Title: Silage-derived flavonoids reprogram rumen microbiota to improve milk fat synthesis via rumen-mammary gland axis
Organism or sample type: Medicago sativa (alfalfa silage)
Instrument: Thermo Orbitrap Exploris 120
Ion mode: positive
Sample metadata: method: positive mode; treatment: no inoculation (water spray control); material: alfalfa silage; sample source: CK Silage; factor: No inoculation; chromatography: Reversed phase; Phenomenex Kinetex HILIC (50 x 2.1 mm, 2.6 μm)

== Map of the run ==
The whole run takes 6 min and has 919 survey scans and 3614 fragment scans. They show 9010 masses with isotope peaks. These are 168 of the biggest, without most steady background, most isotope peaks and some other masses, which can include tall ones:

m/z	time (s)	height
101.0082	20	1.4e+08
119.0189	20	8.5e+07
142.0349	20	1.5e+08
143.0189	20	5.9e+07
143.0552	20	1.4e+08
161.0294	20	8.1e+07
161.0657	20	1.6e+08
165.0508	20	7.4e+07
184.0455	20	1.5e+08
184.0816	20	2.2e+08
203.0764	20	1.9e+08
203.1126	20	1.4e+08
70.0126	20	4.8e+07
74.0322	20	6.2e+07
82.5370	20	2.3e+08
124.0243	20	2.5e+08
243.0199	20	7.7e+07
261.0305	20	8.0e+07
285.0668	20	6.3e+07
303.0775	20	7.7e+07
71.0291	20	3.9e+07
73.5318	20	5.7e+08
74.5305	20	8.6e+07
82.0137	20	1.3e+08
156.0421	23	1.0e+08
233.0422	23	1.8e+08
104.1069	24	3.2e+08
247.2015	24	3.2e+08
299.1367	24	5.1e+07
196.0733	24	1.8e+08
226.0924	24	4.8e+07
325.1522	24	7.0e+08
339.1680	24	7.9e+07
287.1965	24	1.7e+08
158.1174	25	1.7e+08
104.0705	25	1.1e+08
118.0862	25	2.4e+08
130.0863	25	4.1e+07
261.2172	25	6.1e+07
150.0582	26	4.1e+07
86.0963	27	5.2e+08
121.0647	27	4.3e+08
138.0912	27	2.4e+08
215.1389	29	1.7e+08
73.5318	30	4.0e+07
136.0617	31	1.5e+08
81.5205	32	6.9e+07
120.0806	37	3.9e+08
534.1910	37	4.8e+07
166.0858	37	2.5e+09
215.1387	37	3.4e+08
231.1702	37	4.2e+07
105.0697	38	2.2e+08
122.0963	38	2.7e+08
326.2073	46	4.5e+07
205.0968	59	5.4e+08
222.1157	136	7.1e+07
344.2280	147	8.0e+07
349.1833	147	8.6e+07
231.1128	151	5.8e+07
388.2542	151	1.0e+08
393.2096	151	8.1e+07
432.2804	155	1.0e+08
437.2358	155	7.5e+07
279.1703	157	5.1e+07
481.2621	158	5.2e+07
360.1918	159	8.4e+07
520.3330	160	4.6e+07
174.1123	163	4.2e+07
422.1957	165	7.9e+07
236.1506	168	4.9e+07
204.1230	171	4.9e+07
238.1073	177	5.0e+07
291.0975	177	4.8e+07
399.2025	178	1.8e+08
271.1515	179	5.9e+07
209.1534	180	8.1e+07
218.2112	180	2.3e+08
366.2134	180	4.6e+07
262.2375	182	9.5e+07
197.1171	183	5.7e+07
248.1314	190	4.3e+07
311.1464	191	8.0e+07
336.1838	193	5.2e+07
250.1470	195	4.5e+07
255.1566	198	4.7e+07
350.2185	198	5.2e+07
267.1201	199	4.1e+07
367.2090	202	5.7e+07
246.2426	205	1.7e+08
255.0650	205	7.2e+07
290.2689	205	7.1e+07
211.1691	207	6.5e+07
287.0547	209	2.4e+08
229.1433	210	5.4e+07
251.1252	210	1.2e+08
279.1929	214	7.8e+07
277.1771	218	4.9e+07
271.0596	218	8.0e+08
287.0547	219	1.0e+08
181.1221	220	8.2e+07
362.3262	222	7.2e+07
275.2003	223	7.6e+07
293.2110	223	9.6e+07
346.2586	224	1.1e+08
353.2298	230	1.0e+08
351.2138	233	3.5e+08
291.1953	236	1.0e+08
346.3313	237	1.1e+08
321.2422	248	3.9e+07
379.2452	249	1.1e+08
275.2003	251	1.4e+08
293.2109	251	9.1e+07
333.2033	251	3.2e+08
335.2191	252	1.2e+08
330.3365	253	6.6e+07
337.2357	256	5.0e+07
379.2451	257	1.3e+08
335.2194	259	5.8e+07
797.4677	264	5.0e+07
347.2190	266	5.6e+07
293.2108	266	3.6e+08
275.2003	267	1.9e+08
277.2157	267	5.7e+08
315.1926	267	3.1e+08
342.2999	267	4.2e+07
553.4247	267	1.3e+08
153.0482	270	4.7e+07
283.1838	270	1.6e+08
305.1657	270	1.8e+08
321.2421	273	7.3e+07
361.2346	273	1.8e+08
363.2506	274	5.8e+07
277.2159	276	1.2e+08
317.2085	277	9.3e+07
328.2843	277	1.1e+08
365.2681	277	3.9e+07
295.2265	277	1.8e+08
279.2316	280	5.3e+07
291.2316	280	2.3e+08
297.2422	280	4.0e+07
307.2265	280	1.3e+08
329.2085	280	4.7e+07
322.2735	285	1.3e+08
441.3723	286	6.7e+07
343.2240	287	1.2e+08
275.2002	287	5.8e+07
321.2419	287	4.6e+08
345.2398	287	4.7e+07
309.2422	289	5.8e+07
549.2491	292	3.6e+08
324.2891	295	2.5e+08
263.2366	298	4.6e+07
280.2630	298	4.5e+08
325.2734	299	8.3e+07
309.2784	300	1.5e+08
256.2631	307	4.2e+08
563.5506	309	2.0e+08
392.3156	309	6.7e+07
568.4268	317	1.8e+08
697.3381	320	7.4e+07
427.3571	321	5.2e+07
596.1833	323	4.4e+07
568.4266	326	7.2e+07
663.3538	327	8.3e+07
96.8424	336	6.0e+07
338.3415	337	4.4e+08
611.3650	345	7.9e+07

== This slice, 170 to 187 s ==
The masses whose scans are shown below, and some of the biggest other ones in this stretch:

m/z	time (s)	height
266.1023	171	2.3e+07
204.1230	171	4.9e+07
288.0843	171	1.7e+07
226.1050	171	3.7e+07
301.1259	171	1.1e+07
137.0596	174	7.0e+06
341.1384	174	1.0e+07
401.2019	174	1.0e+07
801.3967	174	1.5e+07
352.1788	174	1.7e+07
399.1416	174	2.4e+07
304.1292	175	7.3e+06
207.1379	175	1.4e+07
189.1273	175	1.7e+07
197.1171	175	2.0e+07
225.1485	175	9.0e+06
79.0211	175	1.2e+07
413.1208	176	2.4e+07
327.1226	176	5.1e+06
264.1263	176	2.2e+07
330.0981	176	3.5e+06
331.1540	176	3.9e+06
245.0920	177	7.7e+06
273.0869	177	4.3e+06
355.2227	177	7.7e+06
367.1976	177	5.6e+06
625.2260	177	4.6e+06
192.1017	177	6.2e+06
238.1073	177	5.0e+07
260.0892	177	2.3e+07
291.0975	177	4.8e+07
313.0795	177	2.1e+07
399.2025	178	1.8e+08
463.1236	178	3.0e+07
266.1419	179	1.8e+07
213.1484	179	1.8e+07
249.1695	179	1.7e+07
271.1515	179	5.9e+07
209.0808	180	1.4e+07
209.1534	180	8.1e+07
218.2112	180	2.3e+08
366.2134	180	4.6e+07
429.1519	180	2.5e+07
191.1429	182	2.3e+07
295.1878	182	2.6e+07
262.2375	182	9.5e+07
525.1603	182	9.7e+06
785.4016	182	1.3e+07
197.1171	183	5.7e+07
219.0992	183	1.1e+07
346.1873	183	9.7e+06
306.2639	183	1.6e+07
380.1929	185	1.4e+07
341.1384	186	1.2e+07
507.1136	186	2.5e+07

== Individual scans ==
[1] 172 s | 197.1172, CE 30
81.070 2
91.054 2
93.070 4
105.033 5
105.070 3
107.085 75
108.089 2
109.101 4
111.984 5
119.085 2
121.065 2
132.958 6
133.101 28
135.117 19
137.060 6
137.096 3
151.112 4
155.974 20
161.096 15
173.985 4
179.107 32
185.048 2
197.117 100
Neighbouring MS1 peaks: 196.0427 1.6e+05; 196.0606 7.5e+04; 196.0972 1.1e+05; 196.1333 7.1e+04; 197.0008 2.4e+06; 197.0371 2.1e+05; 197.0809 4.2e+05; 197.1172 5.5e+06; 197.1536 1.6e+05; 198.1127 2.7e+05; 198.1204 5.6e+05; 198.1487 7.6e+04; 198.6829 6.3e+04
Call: Tentative: Loliolide (C11H16O3, [M+H]+), CC1(C)CC(O)CC2(C)OC(=O)C=C12, or a close isomer.
Assigned peaks: 81.070: C6H9+ | 91.054: C7H7+ | 93.070: C7H9+ | 105.070: C8H9+ (C3H8O3 lost) | 107.085: C8H11+ (C3H6O3 lost) | 109.101: C8H13+ (C3H4O3 lost) | 119.085: C9H11+ (C2H6O3 lost) | 121.065: C8H9O+ (C3H8O2 lost) | 133.101: C10H13+ (CH2O2 + H2O lost) | 135.117: C10H15+ (CH2O3 lost) | 137.060: C8H9O2+ (C3H8O lost) | 137.096: C9H13O+ (C2H4O2 lost) | 151.112: C10H15O+ (CH2O2 lost) | 161.096: C11H13O+ (2 H2O lost) | 179.107: C11H15O2+ (H2O lost) | 197.117: precursor

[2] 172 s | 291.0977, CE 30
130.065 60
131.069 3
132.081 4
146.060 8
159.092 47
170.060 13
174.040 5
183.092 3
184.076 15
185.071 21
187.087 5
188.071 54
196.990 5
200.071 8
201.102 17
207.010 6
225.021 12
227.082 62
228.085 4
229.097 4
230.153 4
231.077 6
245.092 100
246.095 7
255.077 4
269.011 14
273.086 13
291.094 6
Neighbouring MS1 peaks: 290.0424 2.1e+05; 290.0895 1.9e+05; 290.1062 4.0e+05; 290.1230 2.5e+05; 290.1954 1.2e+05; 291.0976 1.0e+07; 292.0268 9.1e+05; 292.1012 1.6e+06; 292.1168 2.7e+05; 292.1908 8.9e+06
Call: Ion formula C14H15N2O5+; adduct and structure open. Confidence 1.00.
Assigned peaks: 130.065: C9H8N+ | 146.060: C9H8NO+ | 159.092: C10H11N2+ | 170.060: C11H8NO+ | 174.040: C6H8NO5+ | 184.076: C12H10NO+ | 185.071: C11H9N2O+ | 187.087: C11H11N2O+ | 188.071: C11H10NO2+ | 200.071: C12H10NO2+ (C2H5NO3 lost) | 201.102: C12H13N2O+ (C2H2O4 lost) | 227.082: C13H11N2O2+ (CH2O2 + H2O lost) | 229.097: C13H13N2O2+ (CH2O3 lost) | 231.077: C12H11N2O3+ (C2H4O2 lost) | 245.092: C13H13N2O3+ (CH2O2 lost) | 255.077: C14H11N2O3+ (2 H2O lost) | 273.086: C14H13N2O4+ (H2O lost)

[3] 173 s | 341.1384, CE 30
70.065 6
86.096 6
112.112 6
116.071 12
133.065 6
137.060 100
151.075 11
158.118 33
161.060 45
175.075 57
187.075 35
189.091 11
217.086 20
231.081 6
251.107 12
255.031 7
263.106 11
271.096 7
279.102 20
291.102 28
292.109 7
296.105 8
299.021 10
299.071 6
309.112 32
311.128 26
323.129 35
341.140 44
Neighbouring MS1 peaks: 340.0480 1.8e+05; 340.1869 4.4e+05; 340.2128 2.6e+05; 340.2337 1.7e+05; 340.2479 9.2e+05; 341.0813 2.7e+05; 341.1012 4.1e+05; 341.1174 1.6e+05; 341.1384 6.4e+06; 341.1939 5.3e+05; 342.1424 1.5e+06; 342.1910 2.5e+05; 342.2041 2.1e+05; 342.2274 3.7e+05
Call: Ion formula C20H21O5+; adduct and structure open. Confidence 1.00.
Assigned peaks: 133.065: C9H9O+ | 137.060: C8H9O2+ | 151.075: C9H11O2+ | 161.060: C10H9O2+ | 175.075: C11H11O2+ | 187.075: C12H11O2+ | 189.091: C12H13O2+ | 217.086: C13H13O3+ | 231.081: C17H11O+ | 251.107: C17H15O2+ (C3H6O3 lost) | 263.106: C18H15O2+ (C2H6O3 lost) | 271.096: C16H15O4+ (C4H6O lost) | 279.102: C18H15O3+ (C2H6O2 lost) | 291.102: C19H15O3+ | 309.112: C19H17O4+ (CH4O lost) | 311.128: C19H19O4+ (CH2O lost) | 323.129: C20H19O4+ (H2O lost) | 341.140: precursor

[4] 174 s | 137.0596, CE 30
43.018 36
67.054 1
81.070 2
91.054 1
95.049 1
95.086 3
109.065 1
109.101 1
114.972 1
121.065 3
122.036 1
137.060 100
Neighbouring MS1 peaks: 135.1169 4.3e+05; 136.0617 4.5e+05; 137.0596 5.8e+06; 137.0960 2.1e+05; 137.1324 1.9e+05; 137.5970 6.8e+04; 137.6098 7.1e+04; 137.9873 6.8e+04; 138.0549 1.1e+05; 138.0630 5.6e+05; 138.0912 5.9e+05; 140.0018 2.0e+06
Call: Appears at about the same time as scan 3, whose fragments include this mass, so it may be a piece formed before the scan. From this scan alone: Ion formula C8H9O2+; adduct and structure open. Confidence 0.96.
Assigned peaks: 43.018: C2H3O+ (C6H6O lost) | 81.070: C6H9+ (C2O2 lost) | 137.060: precursor

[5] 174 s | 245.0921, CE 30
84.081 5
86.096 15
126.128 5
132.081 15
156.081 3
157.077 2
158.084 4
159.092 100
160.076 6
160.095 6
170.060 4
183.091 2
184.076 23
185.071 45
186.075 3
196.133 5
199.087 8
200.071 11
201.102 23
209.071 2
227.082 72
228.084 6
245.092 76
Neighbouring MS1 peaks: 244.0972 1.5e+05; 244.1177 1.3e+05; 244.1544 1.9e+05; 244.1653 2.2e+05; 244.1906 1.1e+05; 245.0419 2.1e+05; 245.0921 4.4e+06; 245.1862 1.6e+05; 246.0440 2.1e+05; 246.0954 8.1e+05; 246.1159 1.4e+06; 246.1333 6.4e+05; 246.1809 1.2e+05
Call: Appears at about the same time as scan 2, which has this ion among its fragments, so it may be a piece broken off in the ion source. Without that clue: Ion formula C13H13N2O3+; adduct and structure open. May be an in-source fragment. Confidence 1.00.
Assigned peaks: 132.081: C9H10N+ | 159.092: C10H11N2+ (C3H2O3 lost) | 160.076: C10H10NO+ (C3H3NO2 lost) | 170.060: C11H8NO+ (C2H5NO2 lost) | 184.076: C12H10NO+ (CH3NO2 lost) | 185.071: C11H9N2O+ (C2H4O2 lost) | 199.087: C12H11N2O+ (CH2O2 lost) | 200.071: C12H10NO2+ (CH3NO lost) | 201.102: C12H13N2O+ (CO2 lost) | 227.082: C13H11N2O2+ (H2O lost) | 245.092: precursor

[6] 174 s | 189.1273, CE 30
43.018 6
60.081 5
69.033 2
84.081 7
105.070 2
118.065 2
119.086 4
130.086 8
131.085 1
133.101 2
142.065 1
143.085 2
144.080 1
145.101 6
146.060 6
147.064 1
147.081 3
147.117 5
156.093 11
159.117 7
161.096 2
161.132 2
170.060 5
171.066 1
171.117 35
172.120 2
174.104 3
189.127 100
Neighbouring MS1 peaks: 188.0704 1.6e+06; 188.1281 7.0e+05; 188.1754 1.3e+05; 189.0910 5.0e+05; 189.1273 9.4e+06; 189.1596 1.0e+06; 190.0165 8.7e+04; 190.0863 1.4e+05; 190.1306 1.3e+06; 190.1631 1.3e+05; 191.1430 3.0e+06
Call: Level 4: C13H17O+.
Assigned peaks: 43.018: C2H3O+ | 69.033: C4H5O+ | 105.070: C8H9+ (C5H8O lost) | 119.086: C9H11+ (C4H6O lost) | 131.085: C10H11+ (C3H6O lost) | 133.101: C10H13+ (C3H4O lost) | 143.085: C11H11+ (C2H6O lost) | 145.101: C11H13+ (C2H4O lost) | 147.081: C10H11O+ (C3H6 lost) | 147.117: C11H15+ (C2H2O lost) | 156.093: C12H12+• | 159.117: C12H15+ (CH2O lost) | 161.096: C11H13O+ (C2H4 lost) | 161.132: C12H17+ (CO lost) | 171.117: C13H15+ (H2O lost) | 189.127: precursor

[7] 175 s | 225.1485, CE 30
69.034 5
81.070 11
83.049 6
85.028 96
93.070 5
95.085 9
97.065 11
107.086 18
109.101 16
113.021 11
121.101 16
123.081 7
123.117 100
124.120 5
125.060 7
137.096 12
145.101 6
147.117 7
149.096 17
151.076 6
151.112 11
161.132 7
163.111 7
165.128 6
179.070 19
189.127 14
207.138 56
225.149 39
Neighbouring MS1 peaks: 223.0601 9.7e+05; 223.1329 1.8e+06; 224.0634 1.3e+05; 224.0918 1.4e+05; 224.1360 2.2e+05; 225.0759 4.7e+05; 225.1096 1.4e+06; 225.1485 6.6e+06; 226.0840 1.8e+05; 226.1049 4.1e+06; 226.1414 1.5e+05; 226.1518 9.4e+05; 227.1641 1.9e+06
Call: Ion formula C13H21O3+; adduct and structure open. Confidence 1.00.
Assigned peaks: 69.034: C4H5O+ | 81.070: C6H9+ | 83.049: C5H7O+ | 85.028: C4H5O2+ | 93.070: C7H9+ | 95.085: C7H11+ | 97.065: C6H9O+ | 107.086: C8H11+ | 109.101: C8H13+ | 121.101: C9H13+ | 123.081: C8H11O+ | 123.117: C9H15+ | 125.060: C7H9O2+ | 137.096: C9H13O+ (C4H8O2 lost) | 145.101: C11H13+ | 147.117: C11H15+ (C2H6O3 lost) | 149.096: C10H13O+ (C3H8O2 lost) | 151.076: C9H11O2+ (C4H10O lost) | 151.112: C10H15O+ (C3H6O2 lost) | 161.132: C12H17+ (CH2O2 + H2O lost) | 163.111: C11H15O+ (C2H6O2 lost) | 165.128: C11H17O+ (C2H4O2 lost) | 189.127: C13H17O+ (2 H2O lost) | 207.138: C13H19O2+ (H2O lost) | 225.149: precursor

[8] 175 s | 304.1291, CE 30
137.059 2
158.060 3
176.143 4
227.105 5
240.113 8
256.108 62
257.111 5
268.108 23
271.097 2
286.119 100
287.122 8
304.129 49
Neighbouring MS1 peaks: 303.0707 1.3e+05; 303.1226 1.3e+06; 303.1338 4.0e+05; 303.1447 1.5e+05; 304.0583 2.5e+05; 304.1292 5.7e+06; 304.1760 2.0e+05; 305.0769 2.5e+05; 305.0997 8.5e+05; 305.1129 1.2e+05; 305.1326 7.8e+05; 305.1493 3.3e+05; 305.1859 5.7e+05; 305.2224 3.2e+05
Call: Tentative composition C15H18N3O4+. Confidence 0.84.
Assigned peaks: 176.143: C12H18N+ | 240.113: C14H14N3O+ (CH2O2 + H2O lost) | 256.108: C14H14N3O2+ (CH4O2 lost) | 268.108: C15H14N3O2+ (2 H2O lost) | 286.119: C15H16N3O3+ (H2O lost) | 304.129: precursor

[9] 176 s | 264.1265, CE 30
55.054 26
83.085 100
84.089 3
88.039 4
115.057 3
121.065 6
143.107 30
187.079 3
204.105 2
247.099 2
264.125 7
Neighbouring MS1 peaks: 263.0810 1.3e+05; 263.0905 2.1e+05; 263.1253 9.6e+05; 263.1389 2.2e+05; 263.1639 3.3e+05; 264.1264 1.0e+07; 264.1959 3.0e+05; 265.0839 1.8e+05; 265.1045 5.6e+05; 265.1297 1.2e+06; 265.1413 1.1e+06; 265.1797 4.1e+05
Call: Ion formula C11H22NO4S+; adduct and structure open. Confidence 1.00.
Assigned peaks: 55.054: C4H7+ | 83.085: C6H11+ | 88.039: C3H6NO2+ | 121.065: C8H9O+ | 143.107: C8H15O2+ | 264.125: precursor

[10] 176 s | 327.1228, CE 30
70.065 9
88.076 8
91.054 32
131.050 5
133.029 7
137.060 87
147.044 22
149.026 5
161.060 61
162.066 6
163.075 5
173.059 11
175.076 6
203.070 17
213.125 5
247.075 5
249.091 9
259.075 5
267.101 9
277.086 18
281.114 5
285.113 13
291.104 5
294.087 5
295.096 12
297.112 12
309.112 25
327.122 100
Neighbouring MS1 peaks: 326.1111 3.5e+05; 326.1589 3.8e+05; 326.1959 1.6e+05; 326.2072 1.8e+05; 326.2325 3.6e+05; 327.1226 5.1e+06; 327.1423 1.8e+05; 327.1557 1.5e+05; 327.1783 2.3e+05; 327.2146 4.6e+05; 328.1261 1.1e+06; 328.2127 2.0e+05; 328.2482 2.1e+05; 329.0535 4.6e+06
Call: Ion formula C19H19O5+; adduct and structure open. Confidence 1.00.
Assigned peaks: 91.054: C7H7+ | 131.050: C9H7O+ | 133.029: C8H5O2+ | 137.060: C8H9O2+ | 147.044: C9H7O2+ | 161.060: C10H9O2+ | 163.075: C10H11O2+ | 173.059: C11H9O2+ | 175.076: C11H11O2+ | 203.070: C12H11O3+ | 247.075: C17H11O2+ | 249.091: C17H13O2+ (C2H6O3 lost) | 259.075: C18H11O2+ | 267.101: C17H15O3+ (C2H4O2 lost) | 277.086: C18H13O3+ | 285.113: C17H17O4+ (C2H2O lost) | 295.096: C18H15O4+ (CH4O lost) | 297.112: C18H17O4+ (CH2O lost) | 309.112: C19H17O4+ (H2O lost) | 327.122: precursor

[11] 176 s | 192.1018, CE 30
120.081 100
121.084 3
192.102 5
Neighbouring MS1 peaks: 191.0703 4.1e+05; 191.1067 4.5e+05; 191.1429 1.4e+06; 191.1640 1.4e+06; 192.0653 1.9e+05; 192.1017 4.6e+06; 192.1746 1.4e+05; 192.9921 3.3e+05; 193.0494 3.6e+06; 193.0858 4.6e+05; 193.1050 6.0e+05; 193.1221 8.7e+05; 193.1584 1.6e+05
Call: Tentative composition C11H14NO2+. May be an in-source fragment. Confidence 0.84.
Assigned peaks: 120.081: C8H10N+ (C3H4O2 lost) | 192.102: precursor

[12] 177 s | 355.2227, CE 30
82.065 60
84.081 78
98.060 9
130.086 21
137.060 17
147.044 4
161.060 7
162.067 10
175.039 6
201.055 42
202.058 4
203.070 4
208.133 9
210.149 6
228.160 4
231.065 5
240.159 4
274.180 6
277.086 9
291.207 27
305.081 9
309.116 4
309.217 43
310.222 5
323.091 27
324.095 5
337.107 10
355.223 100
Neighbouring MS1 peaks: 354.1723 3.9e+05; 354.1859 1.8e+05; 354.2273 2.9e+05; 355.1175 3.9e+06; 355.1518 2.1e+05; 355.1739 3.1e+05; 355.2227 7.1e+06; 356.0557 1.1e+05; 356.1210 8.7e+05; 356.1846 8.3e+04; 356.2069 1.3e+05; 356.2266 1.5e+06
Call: Tentative composition C18H31N2O5+. Confidence 0.57.
Assigned peaks: 82.065: C5H8N+ | 84.081: C5H10N+ | 98.060: C5H8NO+ | 130.086: C6H12NO2+ | 137.060: C8H9O2+ | 147.044: C9H7O2+ | 161.060: C10H9O2+ | 162.067: C10H10O2+• | 175.039: C10H7O3+ | 208.133: C12H18NO2+ | 210.149: C12H20NO2+ | 228.160: C12H22NO3+ | 240.159: C13H22NO3+ | 274.180: C17H24NO2+ | 291.207: C17H27N2O2+ (CH2O2 + H2O lost) | 309.217: C17H29N2O3+ (CH2O2 lost) | 355.223: precursor

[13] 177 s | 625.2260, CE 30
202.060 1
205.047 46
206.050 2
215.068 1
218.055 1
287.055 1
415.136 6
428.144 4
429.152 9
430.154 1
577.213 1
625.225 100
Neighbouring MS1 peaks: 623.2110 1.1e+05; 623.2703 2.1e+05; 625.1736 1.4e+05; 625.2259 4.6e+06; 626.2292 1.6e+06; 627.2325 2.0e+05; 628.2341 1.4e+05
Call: Tentative composition C31H38NaO12+. Confidence 0.67.
Assigned peaks: 205.047: C9H10NaO4+ | 415.136: C20H24NaO8+ | 429.152: C21H26NaO8+ | 625.225: precursor

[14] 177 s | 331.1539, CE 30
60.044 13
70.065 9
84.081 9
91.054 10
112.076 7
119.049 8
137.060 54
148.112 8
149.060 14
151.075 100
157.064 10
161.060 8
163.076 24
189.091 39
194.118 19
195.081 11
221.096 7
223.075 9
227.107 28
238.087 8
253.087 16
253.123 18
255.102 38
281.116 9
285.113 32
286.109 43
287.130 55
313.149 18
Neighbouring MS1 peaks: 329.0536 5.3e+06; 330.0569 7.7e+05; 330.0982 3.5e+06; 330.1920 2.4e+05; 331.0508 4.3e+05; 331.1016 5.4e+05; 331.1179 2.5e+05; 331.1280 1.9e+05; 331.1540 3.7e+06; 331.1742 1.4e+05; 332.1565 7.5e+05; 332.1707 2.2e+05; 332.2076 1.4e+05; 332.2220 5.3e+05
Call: C19H23O5+; most likely C19H22O5 as [M+H]+. No structure assigned. Confidence 0.91.
Assigned peaks: 91.054: C7H7+ | 119.049: C8H7O+ | 137.060: C8H9O2+ | 149.060: C9H9O2+ | 151.075: C9H11O2+ | 157.064: C11H9O+ | 161.060: C10H9O2+ | 163.076: C10H11O2+ | 189.091: C12H13O2+ | 195.081: C14H11O+ | 221.096: C16H13O+ | 227.107: C15H15O2+ | 253.087: C16H13O3+ | 253.123: C17H17O2+ (C2H6O3 lost) | 255.102: C16H15O3+ (C3H8O2 lost) | 281.116: C18H17O3+ | 285.113: C17H17O4+ (C2H6O lost)

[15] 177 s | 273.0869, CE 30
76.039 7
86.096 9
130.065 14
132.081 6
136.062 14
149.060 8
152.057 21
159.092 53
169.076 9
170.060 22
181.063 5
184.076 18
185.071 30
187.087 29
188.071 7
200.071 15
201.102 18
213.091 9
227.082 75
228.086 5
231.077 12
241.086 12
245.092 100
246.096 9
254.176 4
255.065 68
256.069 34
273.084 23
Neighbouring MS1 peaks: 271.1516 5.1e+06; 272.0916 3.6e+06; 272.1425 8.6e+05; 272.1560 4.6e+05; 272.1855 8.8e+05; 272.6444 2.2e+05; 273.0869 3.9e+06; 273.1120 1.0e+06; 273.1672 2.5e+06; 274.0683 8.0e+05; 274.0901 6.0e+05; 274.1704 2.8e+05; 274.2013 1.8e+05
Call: Appears at about the same time as scan 2, and the two masses fit one molecule, C14H14N2O5, as [M+H]+ there and [M+H-H2O]+ here. That would make the ion C14H13N2O4+.
Assigned peaks: 76.039: C2H6NO2+ | 130.065: C9H8N+ | 132.081: C9H10N+ | 149.060: C9H9O2+ | 159.092: C10H11N2+ | 169.076: C11H9N2+ | 170.060: C11H8NO+ | 184.076: C12H10NO+ (C2H3NO3 lost) | 185.071: C11H9N2O+ (C3H4O3 lost) | 187.087: C11H11N2O+ (C3H2O3 lost) | 188.071: C11H10NO2+ (C3H3NO2 lost) | 200.071: C12H10NO2+ (C2H3NO2 lost) | 201.102: C12H13N2O+ (C2O3 lost) | 227.082: C13H11N2O2+ (CH2O2 lost) | 231.077: C12H11N2O3+ (C2H2O lost) | 245.092: C13H13N2O3+ (CO lost) | 273.084: precursor

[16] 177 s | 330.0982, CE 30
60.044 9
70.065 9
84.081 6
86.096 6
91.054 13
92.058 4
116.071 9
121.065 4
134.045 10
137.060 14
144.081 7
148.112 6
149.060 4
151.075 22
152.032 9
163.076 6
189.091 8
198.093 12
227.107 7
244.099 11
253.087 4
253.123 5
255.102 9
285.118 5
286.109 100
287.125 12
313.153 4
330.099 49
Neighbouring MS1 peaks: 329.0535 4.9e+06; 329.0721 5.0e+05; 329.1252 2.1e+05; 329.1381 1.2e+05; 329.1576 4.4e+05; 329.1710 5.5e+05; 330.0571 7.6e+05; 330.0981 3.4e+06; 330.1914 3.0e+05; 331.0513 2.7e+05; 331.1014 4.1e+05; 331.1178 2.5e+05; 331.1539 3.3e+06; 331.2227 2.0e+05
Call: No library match. Formula candidates: C12H21NNaO6S+ 0.19. Precursor loses CO2 to 286.109, C3H2O3 to 244.099. Small ions: 151.075 C9H11O2+, 144.081 C10H10N+, 137.060 C8H9O2+, 116.071 C5H10NO2+, 91.054 C7H7+, 86.096 C5H12N+, 84.081 C5H10N+, 70.065 C4H8N+, 60.044 C2H6NO+.

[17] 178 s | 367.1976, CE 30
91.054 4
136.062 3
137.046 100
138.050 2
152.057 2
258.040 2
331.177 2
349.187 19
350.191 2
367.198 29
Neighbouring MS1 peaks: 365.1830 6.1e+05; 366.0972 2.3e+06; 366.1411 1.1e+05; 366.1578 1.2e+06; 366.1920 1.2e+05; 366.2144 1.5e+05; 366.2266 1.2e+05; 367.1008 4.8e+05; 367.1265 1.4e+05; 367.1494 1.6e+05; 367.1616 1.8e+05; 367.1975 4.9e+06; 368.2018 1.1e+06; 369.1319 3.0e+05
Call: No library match. Formula candidates: C17H27N4O5+ 0.74. If right, neutral C17H26N4O5, [M+H]+. Under C17H27N4O5+: fragments: 349.187 C17H25N4O4+, 137.046 C5H5N4O+. Precursor loses H2O to 349.187.

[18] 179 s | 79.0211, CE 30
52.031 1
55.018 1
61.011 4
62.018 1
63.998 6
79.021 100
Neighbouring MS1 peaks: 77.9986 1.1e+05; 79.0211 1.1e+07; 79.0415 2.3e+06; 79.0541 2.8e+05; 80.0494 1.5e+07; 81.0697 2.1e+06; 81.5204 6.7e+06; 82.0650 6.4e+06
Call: Tentatively Dimethyl sulfoxide, C[S+](C)[O-] (C2H6OS, [M+H]+). Confidence 0.55.
Candidates for C2H6OS [M+H]+, with the chance of each: 55% Dimethyl sulfoxide, C[S+](C)[O-] | 45% none of these
Assigned peaks: 61.011: C2H5S+ (H2O lost) | 79.021: precursor

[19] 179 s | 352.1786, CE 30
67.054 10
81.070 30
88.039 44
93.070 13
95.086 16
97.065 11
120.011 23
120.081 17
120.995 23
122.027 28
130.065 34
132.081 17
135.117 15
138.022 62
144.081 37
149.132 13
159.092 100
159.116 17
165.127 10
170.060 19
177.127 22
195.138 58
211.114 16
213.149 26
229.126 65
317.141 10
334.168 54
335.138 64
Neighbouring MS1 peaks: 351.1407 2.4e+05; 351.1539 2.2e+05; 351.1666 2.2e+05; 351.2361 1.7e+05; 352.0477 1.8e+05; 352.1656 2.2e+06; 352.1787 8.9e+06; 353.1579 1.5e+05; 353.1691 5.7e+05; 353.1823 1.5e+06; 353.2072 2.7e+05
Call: C15H30NO6S+; most likely C15H29NO6S as [M+H]+. No structure assigned. A better scan would help confirm this. Confidence 0.88.
Assigned peaks: 67.054: C5H7+ | 81.070: C6H9+ | 88.039: C3H6NO2+ | 93.070: C7H9+ | 95.086: C7H11+ | 97.065: C6H9O+ | 120.011: C3H6NO2S+ | 120.081: C8H10N+ | 120.995: C3H5O3S+ | 122.027: C3H8NO2S+ | 130.065: C9H8N+ | 132.081: C9H10N+ | 135.117: C10H15+ | 138.022: C3H8NO3S+ | 144.081: C10H10N+ | 149.132: C11H17+ | 159.116: C12H15+ | 165.127: C11H17O+ | 170.060: C11H8NO+ | 177.127: C12H17O+ | 195.138: C12H19O2+ | 213.149: C12H21O3+ | 229.126: C12H21O2S+ | 317.141: C15H25O5S+ (H2O + NH3 lost) | 334.168: C15H28NO5S+ (H2O lost)

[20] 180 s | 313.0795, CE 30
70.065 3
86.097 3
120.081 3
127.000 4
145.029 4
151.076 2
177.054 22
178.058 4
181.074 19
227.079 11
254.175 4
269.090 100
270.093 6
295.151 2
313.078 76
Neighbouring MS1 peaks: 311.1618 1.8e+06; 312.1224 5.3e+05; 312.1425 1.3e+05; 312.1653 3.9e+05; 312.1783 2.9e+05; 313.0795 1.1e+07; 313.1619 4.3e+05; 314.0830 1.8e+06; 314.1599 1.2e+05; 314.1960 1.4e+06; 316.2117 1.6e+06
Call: Appears at about the same time as scan 2, and together they fit one molecule, C14H14N2O5, as [M+H]+ there and [M+Na]+ here. Tentatively Malonyltryptophan, O=C(O)CC(=O)NC(Cc1c[nH]c2ccccc12)C(=O)O (C14H14N2O5, [M+Na]+). Confidence 0.59. Class: Carboxylic acids and derivatives.
Candidates for C14H14N2O5 [M+Na]+, with the chance of each: 59% Malonyltryptophan, O=C(O)CC(=O)NC(Cc1c[nH]c2ccccc12)C(=O)O | 41% none of these
Assigned peaks: 127.000: C3H4NaO4+ | 177.054: C10H9O3+ | 181.074: C10H10N2Na+ | 227.079: C11H12N2NaO2+ (C3H2O3 lost) | 269.090: C13H14N2NaO3+ (CO2 lost) | 313.078: precursor

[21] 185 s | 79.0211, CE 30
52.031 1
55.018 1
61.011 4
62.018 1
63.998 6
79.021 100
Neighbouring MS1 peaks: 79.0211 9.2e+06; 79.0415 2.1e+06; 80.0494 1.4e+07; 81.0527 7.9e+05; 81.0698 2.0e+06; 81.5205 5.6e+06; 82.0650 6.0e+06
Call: Tentatively Dimethyl sulfoxide, C[S+](C)[O-] (C2H6OS, [M+H]+). Confidence 0.55.
Candidates for C2H6OS [M+H]+, with the chance of each: 55% Dimethyl sulfoxide, C[S+](C)[O-] | 45% none of these
Assigned peaks: 61.011: C2H5S+ (H2O lost) | 79.021: precursor

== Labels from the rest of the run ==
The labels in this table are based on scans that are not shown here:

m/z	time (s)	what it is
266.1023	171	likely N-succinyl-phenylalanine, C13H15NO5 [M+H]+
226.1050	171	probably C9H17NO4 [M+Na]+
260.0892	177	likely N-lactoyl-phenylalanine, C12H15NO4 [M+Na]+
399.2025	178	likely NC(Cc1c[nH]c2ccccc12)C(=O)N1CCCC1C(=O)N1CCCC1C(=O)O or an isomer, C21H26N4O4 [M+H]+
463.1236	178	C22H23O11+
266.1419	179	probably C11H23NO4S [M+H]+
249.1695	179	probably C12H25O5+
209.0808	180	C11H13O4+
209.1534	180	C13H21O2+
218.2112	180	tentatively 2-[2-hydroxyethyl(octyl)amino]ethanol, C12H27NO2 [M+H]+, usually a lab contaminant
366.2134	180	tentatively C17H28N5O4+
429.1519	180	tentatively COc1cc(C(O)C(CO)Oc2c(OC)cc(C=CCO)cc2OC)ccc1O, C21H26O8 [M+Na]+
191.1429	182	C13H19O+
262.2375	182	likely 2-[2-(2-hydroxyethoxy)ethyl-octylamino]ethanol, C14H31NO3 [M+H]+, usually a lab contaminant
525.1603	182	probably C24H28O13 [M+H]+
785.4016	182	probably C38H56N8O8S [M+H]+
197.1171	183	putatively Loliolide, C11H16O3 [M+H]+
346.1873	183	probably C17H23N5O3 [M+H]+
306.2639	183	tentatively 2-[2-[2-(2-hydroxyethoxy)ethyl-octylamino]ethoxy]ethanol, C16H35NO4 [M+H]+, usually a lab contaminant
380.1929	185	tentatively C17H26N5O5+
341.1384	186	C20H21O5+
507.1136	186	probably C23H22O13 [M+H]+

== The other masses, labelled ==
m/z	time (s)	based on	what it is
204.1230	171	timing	probably [M+H]+ of the molecule that gives 226.1050 (C9H17NO4)
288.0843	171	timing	probably [M+Na]+ of the molecule that gives 266.1023 (likely N-succinyl-phenylalanine)
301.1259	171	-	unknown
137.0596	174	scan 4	C8H9O2+
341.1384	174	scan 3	C20H21O5+
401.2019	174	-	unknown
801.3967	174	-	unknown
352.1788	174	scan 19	probably C15H29NO6S [M+H]+
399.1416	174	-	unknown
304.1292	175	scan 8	tentatively C15H18N3O4+
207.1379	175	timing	probably an in-source fragment of the molecule that gives 225.1485 (C13H21O3+)
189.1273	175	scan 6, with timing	C13H17O+, probably an in-source fragment of the molecule that gives 225.1485 (C13H21O3+)
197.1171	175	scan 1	tentatively Loliolide or an isomer, C11H16O3 [M+H]+
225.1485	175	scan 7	C13H21O3+
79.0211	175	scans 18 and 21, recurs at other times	tentatively Dimethyl sulfoxide, C2H6OS [M+H]+, usually a lab contaminant (perhaps background, or a peak's tail)
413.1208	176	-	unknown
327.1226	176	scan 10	C19H19O5+
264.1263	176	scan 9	C11H22NO4S+
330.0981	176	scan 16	unknown
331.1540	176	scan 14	probably C19H22O5 [M+H]+
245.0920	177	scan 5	C13H13N2O3+
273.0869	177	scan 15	C14H13N2O4+
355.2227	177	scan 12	tentatively C18H31N2O5+
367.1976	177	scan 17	unknown
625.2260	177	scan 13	tentatively C31H38NaO12+
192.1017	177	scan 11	tentatively C11H14NO2+
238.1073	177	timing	probably [M+H]+ of the molecule that gives 260.0892 (likely N-lactoyl-phenylalanine)
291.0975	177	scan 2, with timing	probably [M+H]+ of the molecule that gives 313.0795 (tentatively Malonyltryptophan)
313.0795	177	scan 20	tentatively Malonyltryptophan, C14H14N2O5 [M+Na]+
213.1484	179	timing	probably [M+H-2H2O]+ of the molecule that gives 249.1695 (C12H24O5)
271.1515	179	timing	probably [M+Na]+ of the molecule that gives 249.1695 (C12H24O5)
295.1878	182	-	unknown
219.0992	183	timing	probably [M+Na]+ of the molecule that gives 197.1171 (putatively Loliolide)

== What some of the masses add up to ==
- At 171 s, 2 masses probably come from one molecule, likely N-succinyl-phenylalanine (C13H15NO5): 266.1023 [M+H]+ and 288.0843 [M+Na]+.
- At 171 s, 2 masses probably come from one molecule, C9H17NO4: 226.1050 [M+Na]+ and 204.1230 [M+H]+.
- At 177 s, 2 masses probably come from one molecule, likely N-lactoyl-phenylalanine (C12H15NO4): 260.0892 [M+Na]+ and 238.1073 [M+H]+.
- At 177 s, 2 masses probably come from one molecule, tentatively Malonyltryptophan (C14H14N2O5): 313.0795 [M+Na]+ and 291.0975 [M+H]+.
- At 179 s, 3 masses probably come from one molecule, C12H24O5: 249.1695 [M+H]+, 271.1515 [M+Na]+ and 213.1484 [M+H-2H2O]+.
- At 183 s, 2 masses probably come from one molecule, putatively Loliolide (C11H16O3): 197.1171 [M+H]+ and 219.0992 [M+Na]+.